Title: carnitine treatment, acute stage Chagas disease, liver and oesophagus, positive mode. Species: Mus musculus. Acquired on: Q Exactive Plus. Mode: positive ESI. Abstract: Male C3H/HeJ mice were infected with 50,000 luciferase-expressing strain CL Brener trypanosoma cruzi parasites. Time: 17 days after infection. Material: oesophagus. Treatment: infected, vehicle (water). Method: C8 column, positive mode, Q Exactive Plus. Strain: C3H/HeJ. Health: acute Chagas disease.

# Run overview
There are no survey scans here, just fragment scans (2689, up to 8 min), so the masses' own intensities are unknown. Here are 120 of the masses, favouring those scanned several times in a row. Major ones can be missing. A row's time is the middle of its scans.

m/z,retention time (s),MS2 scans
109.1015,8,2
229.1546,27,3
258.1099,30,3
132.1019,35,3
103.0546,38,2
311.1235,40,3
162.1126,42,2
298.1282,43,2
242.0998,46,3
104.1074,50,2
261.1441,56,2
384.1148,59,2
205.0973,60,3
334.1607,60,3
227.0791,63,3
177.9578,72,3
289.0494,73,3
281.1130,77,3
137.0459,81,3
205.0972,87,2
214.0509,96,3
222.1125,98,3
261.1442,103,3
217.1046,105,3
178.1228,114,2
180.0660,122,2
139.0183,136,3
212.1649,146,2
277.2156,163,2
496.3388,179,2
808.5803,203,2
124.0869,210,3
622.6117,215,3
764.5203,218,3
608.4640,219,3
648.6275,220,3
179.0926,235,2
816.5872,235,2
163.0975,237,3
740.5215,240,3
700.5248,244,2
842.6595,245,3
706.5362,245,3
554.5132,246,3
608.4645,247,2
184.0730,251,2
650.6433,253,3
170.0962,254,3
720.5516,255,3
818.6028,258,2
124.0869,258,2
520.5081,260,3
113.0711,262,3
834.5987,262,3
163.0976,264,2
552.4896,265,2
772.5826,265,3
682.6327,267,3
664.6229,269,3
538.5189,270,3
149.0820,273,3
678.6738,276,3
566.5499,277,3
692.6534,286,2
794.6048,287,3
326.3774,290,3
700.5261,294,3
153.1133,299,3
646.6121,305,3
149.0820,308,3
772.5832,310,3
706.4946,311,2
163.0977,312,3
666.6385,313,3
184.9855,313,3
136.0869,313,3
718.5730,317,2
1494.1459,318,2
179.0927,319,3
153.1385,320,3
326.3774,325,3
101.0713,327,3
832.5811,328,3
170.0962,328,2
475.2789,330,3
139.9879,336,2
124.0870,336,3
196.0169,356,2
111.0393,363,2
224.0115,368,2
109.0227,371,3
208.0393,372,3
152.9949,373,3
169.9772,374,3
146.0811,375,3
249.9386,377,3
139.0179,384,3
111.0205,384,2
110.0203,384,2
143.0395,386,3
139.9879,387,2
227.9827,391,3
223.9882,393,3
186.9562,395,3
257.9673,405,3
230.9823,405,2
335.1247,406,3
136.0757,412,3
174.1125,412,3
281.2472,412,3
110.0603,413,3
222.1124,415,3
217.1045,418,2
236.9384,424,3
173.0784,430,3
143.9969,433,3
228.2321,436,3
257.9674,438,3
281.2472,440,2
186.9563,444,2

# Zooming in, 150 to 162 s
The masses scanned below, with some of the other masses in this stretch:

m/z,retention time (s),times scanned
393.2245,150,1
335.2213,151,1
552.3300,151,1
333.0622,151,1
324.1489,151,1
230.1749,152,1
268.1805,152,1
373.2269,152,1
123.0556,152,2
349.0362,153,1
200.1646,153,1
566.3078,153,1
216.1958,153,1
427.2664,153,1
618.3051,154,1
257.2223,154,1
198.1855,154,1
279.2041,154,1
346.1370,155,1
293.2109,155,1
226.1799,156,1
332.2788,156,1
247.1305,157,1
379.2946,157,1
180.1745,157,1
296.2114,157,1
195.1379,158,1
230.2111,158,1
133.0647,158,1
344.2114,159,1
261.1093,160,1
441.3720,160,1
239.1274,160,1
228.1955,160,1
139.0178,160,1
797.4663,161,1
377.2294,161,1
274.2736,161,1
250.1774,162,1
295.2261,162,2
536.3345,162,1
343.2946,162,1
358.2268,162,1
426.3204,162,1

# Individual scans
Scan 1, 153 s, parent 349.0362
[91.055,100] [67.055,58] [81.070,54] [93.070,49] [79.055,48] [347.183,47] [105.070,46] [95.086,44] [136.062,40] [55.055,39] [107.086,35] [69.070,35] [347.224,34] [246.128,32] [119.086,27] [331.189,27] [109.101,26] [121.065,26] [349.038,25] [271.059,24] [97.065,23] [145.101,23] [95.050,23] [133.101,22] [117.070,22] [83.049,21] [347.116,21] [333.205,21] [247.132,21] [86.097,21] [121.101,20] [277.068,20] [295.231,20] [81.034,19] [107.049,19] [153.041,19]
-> Likely Sulfadimethoxine, COc1cc(NS(=O)(=O)c2ccc(N)cc2)nc(OC)n1 (C12H14N4O4S, [M+K]+). A better scan would help confirm this.
Ranked candidates for C12H14N4O4S [M+K]+:
- Sulfadimethoxine, COc1cc(NS(=O)(=O)c2ccc(N)cc2)nc(OC)n1 78%
- other 22%
Assigned peaks:
- 349.038 precursor
- 271.059 C11H12KN4O2+ (loss of CH2O2S)
- 153.041 C5H5N4O2+
- 133.101 C10H13+
- 121.101 C9H13+
- 121.065 C8H9O+
- 119.086 C9H11+
- 117.070 C9H9+
- 109.101 C8H13+
- 107.086 C8H11+
- 107.049 C7H7O+
- 105.070 C8H9+
- 97.065 C6H9O+
- 95.086 C7H11+
- 95.050 C6H7O+
- 93.070 C7H9+
- 91.055 C7H7+
- 83.049 C5H7O+
- 81.070 C6H9+
- 81.034 C5H5O+
- 79.055 C6H7+
- 69.070 C5H9+
- 67.055 C5H7+
- 55.055 C4H7+

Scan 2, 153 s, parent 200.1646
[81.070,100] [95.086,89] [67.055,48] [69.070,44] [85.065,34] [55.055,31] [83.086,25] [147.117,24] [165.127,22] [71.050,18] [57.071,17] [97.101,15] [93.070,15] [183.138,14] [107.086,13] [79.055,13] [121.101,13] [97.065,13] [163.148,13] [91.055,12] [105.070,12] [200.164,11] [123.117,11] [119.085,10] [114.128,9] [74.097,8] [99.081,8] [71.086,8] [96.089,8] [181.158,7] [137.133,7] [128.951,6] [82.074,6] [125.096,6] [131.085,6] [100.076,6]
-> Tentative composition C11H22NO2+.
Assigned peaks:
- 200.164 precursor
- 183.138 C11H19O2+ (loss of NH3)
- 165.127 C11H17O+ (loss of H2O + NH3)
- 147.117 C11H15+ (loss of 2 H2O + NH3)
- 137.133 C10H17+ (loss of CH5NO2)
- 125.096 C8H13O+ (loss of C3H9NO)
- 123.117 C9H15+ (loss of C2H7NO2)
- 121.101 C9H13+
- 119.085 C9H11+
- 107.086 C8H11+
- 105.070 C8H9+
- 99.081 C6H11O+
- 97.101 C7H13+
- 97.065 C6H9O+
- 95.086 C7H11+
- 93.070 C7H9+
- 91.055 C7H7+
- 85.065 C5H9O+
- 83.086 C6H11+
- 81.070 C6H9+
- 79.055 C6H7+
- 71.086 C5H11+
- 71.050 C4H7O+
- 69.070 C5H9+
- 67.055 C5H7+
- 57.071 C4H9+
- 55.055 C4H7+

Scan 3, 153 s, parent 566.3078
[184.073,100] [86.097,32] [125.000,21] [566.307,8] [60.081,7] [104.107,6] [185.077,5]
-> Tentative formulas, best first: C31H45NNaO7+ 0.38. By mass alone: 104.107 C5H14NO+, 86.097 C5H12N+, 60.081 C3H10N+.

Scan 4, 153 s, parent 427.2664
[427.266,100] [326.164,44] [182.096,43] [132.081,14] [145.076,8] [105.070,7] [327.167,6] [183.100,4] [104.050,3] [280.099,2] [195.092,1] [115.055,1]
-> The ion is C21H40NaO7+. Another ion of the same compound would help confirm this. Much of the strong signal is not assigned to this ion.

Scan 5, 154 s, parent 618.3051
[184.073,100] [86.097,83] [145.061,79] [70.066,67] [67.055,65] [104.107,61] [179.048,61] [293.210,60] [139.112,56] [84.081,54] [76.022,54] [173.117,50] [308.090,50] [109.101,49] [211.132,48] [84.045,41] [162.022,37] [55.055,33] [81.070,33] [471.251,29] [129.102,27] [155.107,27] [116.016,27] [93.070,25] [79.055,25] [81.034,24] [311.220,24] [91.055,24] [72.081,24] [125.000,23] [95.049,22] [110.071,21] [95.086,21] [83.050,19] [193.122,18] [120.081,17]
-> By mass alone: 145.061 C5H9N2O3+, 120.081 C8H10N+, 110.071 C5H8N3+, 109.101 C8H13+, 104.107 C5H14NO+, 95.086 C7H11+, 95.049 C6H7O+, 93.070 C7H9+, 91.055 C7H7+, 86.097 C5H12N+, 84.081 C5H10N+, 84.045 C4H6NO+, 83.050 C5H7O+, 81.070 C6H9+, 81.034 C5H5O+, 79.055 C6H7+, 72.081 C4H10N+, 70.066 C4H8N+, 67.055 C5H7+, 55.055 C4H7+. Commonly read as 120.081 (phenylalanine immonium), 110.071 (histidine immonium), 104.107 (choline), though other structures fit.

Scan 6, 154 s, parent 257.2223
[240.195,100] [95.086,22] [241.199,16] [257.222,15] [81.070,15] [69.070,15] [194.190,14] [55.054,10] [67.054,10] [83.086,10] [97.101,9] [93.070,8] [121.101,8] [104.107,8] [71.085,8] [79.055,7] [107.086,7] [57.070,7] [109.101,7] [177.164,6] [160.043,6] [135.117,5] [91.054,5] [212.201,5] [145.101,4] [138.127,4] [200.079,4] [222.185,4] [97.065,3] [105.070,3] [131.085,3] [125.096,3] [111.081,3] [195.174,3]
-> Ion C14H29N2O2+, likely [M+H]+ of C14H28N2O2; structure open. Likely class: Fatty Acyls.
Ranked candidates:
- tetradecanediamide, NC(=O)CCCCCCCCCCCCC(N)=O as [M+H]+ 44%
- 13-cyanotridecanoic acid, N#CCCCCCCCCCCCCC(=O)O as [M+NH4]+ 7%
- other 49%
Assigned peaks:
- 257.222 precursor
- 240.195 C14H26NO2+ (loss of NH3)
- 212.201 C13H26NO+ (loss of CH3NO)
- 194.190 C13H24N+ (loss of CH5NO2)
- 177.164 C13H21+
- 138.127 C9H16N+
- 135.117 C10H15+
- 121.101 C9H13+
- 109.101 C8H13+
- 107.086 C8H11+
- 104.107 C5H14NO+
- 97.101 C7H13+
- 95.086 C7H11+
- 93.070 C7H9+
- 91.054 C7H7+
- 83.086 C6H11+
- 81.070 C6H9+
- 79.055 C6H7+
- 71.085 C5H11+
- 69.070 C5H9+
- 67.054 C5H7+
- 57.070 C4H9+
- 55.054 C4H7+

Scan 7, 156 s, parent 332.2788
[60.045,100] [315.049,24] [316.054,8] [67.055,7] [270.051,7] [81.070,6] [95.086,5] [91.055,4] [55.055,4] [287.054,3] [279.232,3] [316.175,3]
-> Ion C18H38NO4+, likely [M+H]+ of C18H37NO4; structure open.
Assigned peaks:
- 95.086 C7H11+
- 81.070 C6H9+
- 67.055 C5H7+
- 60.045 C2H6NO+

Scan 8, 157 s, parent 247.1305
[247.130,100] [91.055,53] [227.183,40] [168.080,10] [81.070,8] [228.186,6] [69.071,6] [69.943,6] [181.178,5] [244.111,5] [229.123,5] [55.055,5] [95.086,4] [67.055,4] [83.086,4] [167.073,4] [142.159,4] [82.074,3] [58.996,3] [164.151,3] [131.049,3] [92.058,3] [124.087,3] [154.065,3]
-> The ion is C13H20NaO3+. Another ion of the same compound would help confirm this.
Assigned peaks:
- 247.130 precursor
- 131.049 C9H7O+
- 95.086 C7H11+
- 91.055 C7H7+
- 83.086 C6H11+
- 81.070 C6H9+
- 69.071 C5H9+
- 67.055 C5H7+
- 55.055 C4H7+

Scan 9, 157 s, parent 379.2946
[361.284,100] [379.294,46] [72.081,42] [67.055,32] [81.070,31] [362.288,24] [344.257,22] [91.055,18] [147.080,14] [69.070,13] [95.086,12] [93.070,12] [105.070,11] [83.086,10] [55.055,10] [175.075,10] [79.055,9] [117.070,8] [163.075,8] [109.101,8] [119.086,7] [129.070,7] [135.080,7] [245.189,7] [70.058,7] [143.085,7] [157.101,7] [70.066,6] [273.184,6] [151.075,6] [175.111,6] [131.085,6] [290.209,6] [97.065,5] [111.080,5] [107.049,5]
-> Ion C22H39N2O3+, likely [M+H]+ of C22H38N2O3; structure open.
Assigned peaks:
- 379.294 precursor
- 361.284 C22H37N2O2+ (loss of H2O)
- 344.257 C22H34NO2+ (loss of H2O + NH3)
- 245.189 C17H25O+
- 175.075 C11H11O2+
- 163.075 C10H11O2+
- 157.101 C12H13+
- 151.075 C9H11O2+
- 147.080 C10H11O+
- 143.085 C11H11+
- 135.080 C9H11O+
- 131.085 C10H11+
- 129.070 C10H9+
- 119.086 C9H11+
- 117.070 C9H9+
- 111.080 C7H11O+
- 109.101 C8H13+
- 107.049 C7H7O+
- 105.070 C8H9+
- 97.065 C6H9O+
- 95.086 C7H11+
- 93.070 C7H9+
- 91.055 C7H7+
- 83.086 C6H11+
- 81.070 C6H9+
- 79.055 C6H7+
- 72.081 C4H10N+
- 70.066 C4H8N+
- 69.070 C5H9+
- 67.055 C5H7+
- 55.055 C4H7+

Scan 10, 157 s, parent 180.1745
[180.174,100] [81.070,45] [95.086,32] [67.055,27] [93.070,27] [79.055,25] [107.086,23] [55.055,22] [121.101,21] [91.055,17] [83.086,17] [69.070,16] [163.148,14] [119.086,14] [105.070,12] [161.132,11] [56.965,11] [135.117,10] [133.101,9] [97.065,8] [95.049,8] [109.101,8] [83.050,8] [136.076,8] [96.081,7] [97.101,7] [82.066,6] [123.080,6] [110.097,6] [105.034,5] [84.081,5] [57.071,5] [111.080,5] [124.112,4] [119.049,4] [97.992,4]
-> The ion is C12H22N+.
Assigned peaks:
- 180.174 precursor
- 163.148 C12H19+ (loss of NH3)
- 135.117 C10H15+ (loss of C2H7N)
- 124.112 C8H14N+ (loss of C4H8)
- 121.101 C9H13+ (loss of C3H9N)
- 110.097 C7H12N+ (loss of C5H10)
- 109.101 C8H13+ (loss of C4H9N)
- 107.086 C8H11+ (loss of C4H11N)
- 97.101 C7H13+ (loss of C5H9N)
- 96.081 C6H10N+ (loss of C6H12)
- 95.086 C7H11+ (loss of C5H11N)
- 93.070 C7H9+ (loss of C5H13N)
- 91.055 C7H7+
- 84.081 C5H10N+ (loss of C7H12)
- 83.086 C6H11+ (loss of C6H11N)
- 82.066 C5H8N+ (loss of C7H14)
- 81.070 C6H9+ (loss of C6H13N)
- 79.055 C6H7+
- 69.070 C5H9+
- 67.055 C5H7+
- 57.071 C4H9+
- 55.055 C4H7+

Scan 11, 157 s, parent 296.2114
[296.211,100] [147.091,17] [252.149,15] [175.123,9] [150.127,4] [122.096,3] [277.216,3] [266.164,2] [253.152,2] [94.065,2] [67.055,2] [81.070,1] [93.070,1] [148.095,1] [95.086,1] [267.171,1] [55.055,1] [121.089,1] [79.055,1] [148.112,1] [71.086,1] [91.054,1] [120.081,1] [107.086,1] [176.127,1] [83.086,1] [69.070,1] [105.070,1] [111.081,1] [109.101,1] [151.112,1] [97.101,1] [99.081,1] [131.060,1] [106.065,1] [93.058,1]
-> Ion C19H26N3+, likely [M+H]+ of C19H25N3; structure open.
Ranked candidates for C19H25N3 [M+H]+:
- CCNc1ccc(C(=N)c2ccc(N(CC)CC)cc2)cc1 (in silico) 17%
- CCN(CC)c1ccc(C(=N)c2ccc(N(C)C)cc2)cc1 11%
- other 72%
Assigned peaks:
- 296.211 precursor
- 266.164 C17H20N3+ (loss of C2H6)
- 252.149 C16H18N3+ (loss of C3H8)
- 175.123 C11H15N2+
- 150.127 C10H16N+
- 148.112 C10H14N+
- 147.091 C9H11N2+
- 122.096 C8H12N+
- 120.081 C8H10N+
- 109.101 C8H13+
- 107.086 C8H11+
- 105.070 C8H9+
- 97.101 C7H13+
- 95.086 C7H11+
- 94.065 C6H8N+
- 93.070 C7H9+
- 91.054 C7H7+
- 83.086 C6H11+
- 81.070 C6H9+
- 79.055 C6H7+
- 71.086 C5H11+
- 69.070 C5H9+
- 67.055 C5H7+
- 55.055 C4H7+

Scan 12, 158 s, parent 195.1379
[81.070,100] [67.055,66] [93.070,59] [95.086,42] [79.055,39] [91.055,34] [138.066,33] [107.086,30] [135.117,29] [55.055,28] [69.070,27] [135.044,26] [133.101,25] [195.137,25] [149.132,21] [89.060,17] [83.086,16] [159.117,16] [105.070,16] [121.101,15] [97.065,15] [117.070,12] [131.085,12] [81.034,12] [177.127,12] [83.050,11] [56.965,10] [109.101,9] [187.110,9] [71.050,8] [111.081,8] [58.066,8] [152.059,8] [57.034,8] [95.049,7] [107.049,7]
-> The ion is C12H19O2+.
Assigned peaks:
- 195.137 precursor
- 177.127 C12H17O+ (loss of H2O)
- 159.117 C12H15+ (loss of 2 H2O)
- 149.132 C11H17+ (loss of CH2O2)
- 135.117 C10H15+ (loss of C2H4O2)
- 133.101 C10H13+ (loss of C2H6O2)
- 131.085 C10H11+
- 121.101 C9H13+ (loss of C3H6O2)
- 117.070 C9H9+
- 111.081 C7H11O+ (loss of C5H8O)
- 109.101 C8H13+ (loss of C4H6O2)
- 107.086 C8H11+ (loss of C4H8O2)
- 107.049 C7H7O+ (loss of C5H12O)
- 105.070 C8H9+ (loss of C4H10O2)
- 97.065 C6H9O+ (loss of C6H10O)
- 95.086 C7H11+
- 95.049 C6H7O+
- 93.070 C7H9+
- 91.055 C7H7+
- 83.086 C6H11+
- 83.050 C5H7O+
- 81.070 C6H9+
- 81.034 C5H5O+
- 79.055 C6H7+
- 71.050 C4H7O+
- 69.070 C5H9+
- 67.055 C5H7+
- 57.034 C3H5O+
- 55.055 C4H7+

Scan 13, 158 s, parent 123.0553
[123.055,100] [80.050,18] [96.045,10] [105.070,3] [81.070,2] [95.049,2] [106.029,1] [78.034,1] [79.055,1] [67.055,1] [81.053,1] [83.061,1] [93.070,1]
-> Tentatively Nicotinamide, NC(=O)c1cccnc1 or a related isomer (C6H6N2O, [M+H]+). Likely class: Pyridines and derivatives.
Ranked candidates for C6H6N2O [M+H]+:
- Nicotinamide, NC(=O)c1cccnc1 43%
- other 57%
Assigned peaks:
- 123.055 precursor
- 106.029 C6H4NO+ (loss of NH3)
- 96.045 C5H6NO+ (loss of HCN)
- 80.050 C5H6N+ (loss of HNCO)
- 78.034 C5H4N+ (loss of CH3NO)
- 67.055 C5H7+ (loss of CN2O)

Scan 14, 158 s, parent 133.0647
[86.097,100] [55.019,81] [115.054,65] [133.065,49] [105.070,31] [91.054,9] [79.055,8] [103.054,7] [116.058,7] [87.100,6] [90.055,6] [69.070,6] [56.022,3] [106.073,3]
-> Losses from the precursor: H2O to 115.054, CO to 105.070, C6H6 to 55.019. By mass alone: 115.054 C9H7+, 105.070 C8H9+, 103.054 C8H7+, 91.054 C7H7+, 86.097 C5H12N+, 79.055 C6H7+, 69.070 C5H9+, 55.019 C3H3O+. Commonly read as 86.097 (leucine or isoleucine immonium), though other structures fit.

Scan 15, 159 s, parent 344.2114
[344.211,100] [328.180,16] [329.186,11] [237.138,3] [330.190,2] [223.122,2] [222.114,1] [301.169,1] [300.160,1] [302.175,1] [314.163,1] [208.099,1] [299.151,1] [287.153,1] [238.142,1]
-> Tentative composition C23H26N3+. A better scan would help confirm this.
Ranked candidates:
- Methyl violet 2B free base, CN(C)c1ccc(C(=C2C=CC(=N)C=C2)c2ccc(N(C)C)cc2)cc1 as [M+H]+ 20%
- CNc1ccc(C(=C2C=CC(=[N+](C)C)C=C2)c2ccc(NC)cc2)cc1 as [M]+ (in silico) 5%
- other 75%
Assigned peaks:
- 344.211 precursor
- 328.180 C22H22N3+ (loss of CH4)
- 237.138 C16H17N2+

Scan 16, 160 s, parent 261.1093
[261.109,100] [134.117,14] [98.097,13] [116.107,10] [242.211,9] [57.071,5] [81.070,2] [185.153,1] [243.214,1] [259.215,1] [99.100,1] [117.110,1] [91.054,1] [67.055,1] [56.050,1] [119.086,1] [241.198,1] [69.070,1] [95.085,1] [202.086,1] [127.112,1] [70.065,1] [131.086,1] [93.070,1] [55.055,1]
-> The ion is C13H18NaO4+. Another ion of the same compound would help confirm this.

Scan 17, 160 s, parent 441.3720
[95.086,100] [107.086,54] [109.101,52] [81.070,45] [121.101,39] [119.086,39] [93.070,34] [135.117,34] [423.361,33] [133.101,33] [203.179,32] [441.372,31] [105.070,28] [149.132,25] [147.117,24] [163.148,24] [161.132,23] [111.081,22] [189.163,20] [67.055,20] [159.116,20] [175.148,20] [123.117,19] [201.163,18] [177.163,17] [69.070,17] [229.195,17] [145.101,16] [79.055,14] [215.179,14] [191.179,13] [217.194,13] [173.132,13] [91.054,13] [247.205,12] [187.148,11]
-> The ion is C30H49O2+. Likely class: Prenol lipids.
Assigned peaks:
- 441.372 precursor
- 423.361 C30H47O+ (loss of H2O)
- 247.205 C17H27O+
- 229.195 C17H25+
- 217.194 C16H25+
- 215.179 C16H23+
- 203.179 C15H23+
- 201.163 C15H21+
- 191.179 C14H23+
- 189.163 C14H21+
- 187.148 C14H19+
- 177.163 C13H21+
- 175.148 C13H19+
- 173.132 C13H17+
- 163.148 C12H19+
- 161.132 C12H17+
- 159.116 C12H15+
- 149.132 C11H17+
- 147.117 C11H15+
- 145.101 C11H13+
- 135.117 C10H15+
- 133.101 C10H13+
- 123.117 C9H15+
- 121.101 C9H13+
- 119.086 C9H11+
- 111.081 C7H11O+
- 109.101 C8H13+
- 107.086 C8H11+
- 105.070 C8H9+
- 95.086 C7H11+
- 93.070 C7H9+
- 91.054 C7H7+
- 81.070 C6H9+
- 79.055 C6H7+
- 69.070 C5H9+
- 67.055 C5H7+

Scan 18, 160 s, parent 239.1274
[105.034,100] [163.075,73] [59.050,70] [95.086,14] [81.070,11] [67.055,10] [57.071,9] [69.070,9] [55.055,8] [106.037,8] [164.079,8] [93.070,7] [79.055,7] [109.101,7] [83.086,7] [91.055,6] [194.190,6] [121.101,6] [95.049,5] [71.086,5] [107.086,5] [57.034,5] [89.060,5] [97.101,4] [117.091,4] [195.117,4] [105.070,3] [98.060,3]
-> Ion C13H19O4+, likely [M+H]+ of C13H18O4; structure open. Likely class: Benzene and substituted derivatives.
Assigned peaks:
- 163.075 C10H11O2+ (loss of C3H8O2)
- 121.101 C9H13+
- 117.091 C6H13O2+
- 109.101 C8H13+
- 107.086 C8H11+
- 105.034 C7H5O+
- 97.101 C7H13+
- 95.086 C7H11+
- 95.049 C6H7O+
- 93.070 C7H9+
- 91.055 C7H7+
- 89.060 C4H9O2+
- 83.086 C6H11+
- 81.070 C6H9+
- 79.055 C6H7+
- 71.086 C5H11+
- 69.070 C5H9+
- 67.055 C5H7+
- 59.050 C3H7O+
- 57.071 C4H9+
- 57.034 C3H5O+
- 55.055 C4H7+

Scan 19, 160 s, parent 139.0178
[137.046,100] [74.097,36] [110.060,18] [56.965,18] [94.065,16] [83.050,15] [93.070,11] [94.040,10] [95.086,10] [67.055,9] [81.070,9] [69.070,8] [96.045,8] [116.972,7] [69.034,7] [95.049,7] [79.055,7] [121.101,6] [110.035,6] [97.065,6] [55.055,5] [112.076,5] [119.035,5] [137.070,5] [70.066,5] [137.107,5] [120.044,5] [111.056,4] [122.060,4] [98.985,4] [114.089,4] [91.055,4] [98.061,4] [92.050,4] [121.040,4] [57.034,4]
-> By mass alone: 55.055 C4H7+.

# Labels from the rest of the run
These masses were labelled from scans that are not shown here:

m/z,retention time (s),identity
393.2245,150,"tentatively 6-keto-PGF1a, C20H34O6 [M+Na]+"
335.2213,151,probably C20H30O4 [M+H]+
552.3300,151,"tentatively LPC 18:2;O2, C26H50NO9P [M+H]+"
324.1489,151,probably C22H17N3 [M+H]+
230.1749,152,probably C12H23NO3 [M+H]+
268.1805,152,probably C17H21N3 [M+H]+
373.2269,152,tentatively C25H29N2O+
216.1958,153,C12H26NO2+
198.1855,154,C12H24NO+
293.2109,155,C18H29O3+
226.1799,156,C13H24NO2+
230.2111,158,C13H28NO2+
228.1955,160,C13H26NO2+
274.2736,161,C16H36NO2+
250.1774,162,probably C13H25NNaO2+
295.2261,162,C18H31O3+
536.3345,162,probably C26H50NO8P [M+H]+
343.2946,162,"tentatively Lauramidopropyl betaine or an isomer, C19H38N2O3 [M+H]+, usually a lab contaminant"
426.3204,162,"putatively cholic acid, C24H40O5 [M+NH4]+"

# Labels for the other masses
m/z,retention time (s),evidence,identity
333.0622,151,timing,"probably [M+Na]+ of the molecule that gives 349.0362 (likely Sulfadimethoxine), often an added standard"
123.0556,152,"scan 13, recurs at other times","tentatively Nicotinamide or an isomer, C6H6N2O [M+H]+ (perhaps background, or a peak's tail)"
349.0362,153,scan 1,"likely Sulfadimethoxine, C12H14N4O4S [M+K]+, often an added standard"
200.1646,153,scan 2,tentatively C11H22NO2+
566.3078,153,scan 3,unassigned
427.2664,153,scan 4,probably C21H40NaO7+ (the spectrum may be mixed)
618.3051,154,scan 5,unassigned
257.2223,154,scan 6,probably C14H28N2O2 [M+H]+
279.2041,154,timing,probably [M+Na]+ of the molecule that gives 257.2223 (C14H28N2O2)
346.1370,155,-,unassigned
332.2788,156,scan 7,probably C18H37NO4 [M+H]+
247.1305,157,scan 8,probably C13H20NaO3+
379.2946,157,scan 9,probably C22H38N2O3 [M+H]+
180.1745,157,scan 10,C12H22N+
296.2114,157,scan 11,probably C19H25N3 [M+H]+
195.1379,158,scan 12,C12H19O2+
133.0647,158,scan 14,unassigned
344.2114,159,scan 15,tentatively C23H26N3+
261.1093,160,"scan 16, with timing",probably [M+Na]+ of the molecule that gives 239.1274 (C13H18O4)
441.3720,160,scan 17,C30H49O2+
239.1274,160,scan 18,probably C13H18O4 [M+H]+
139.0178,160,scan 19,unassigned
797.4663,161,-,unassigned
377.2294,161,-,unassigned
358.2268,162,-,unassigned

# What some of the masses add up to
- At 153 s, 2 masses probably come from one molecule, likely Sulfadimethoxine (C12H14N4O4S), often an added standard: 349.0362 [M+K]+ and 333.0622 [M+Na]+.
- At 154 s, 2 masses probably come from one molecule, C14H28N2O2: 257.2223 [M+H]+ and 279.2041 [M+Na]+.
- At 160 s, 2 masses probably come from one molecule, C13H18O4: 239.1274 [M+H]+ and 261.1093 [M+Na]+.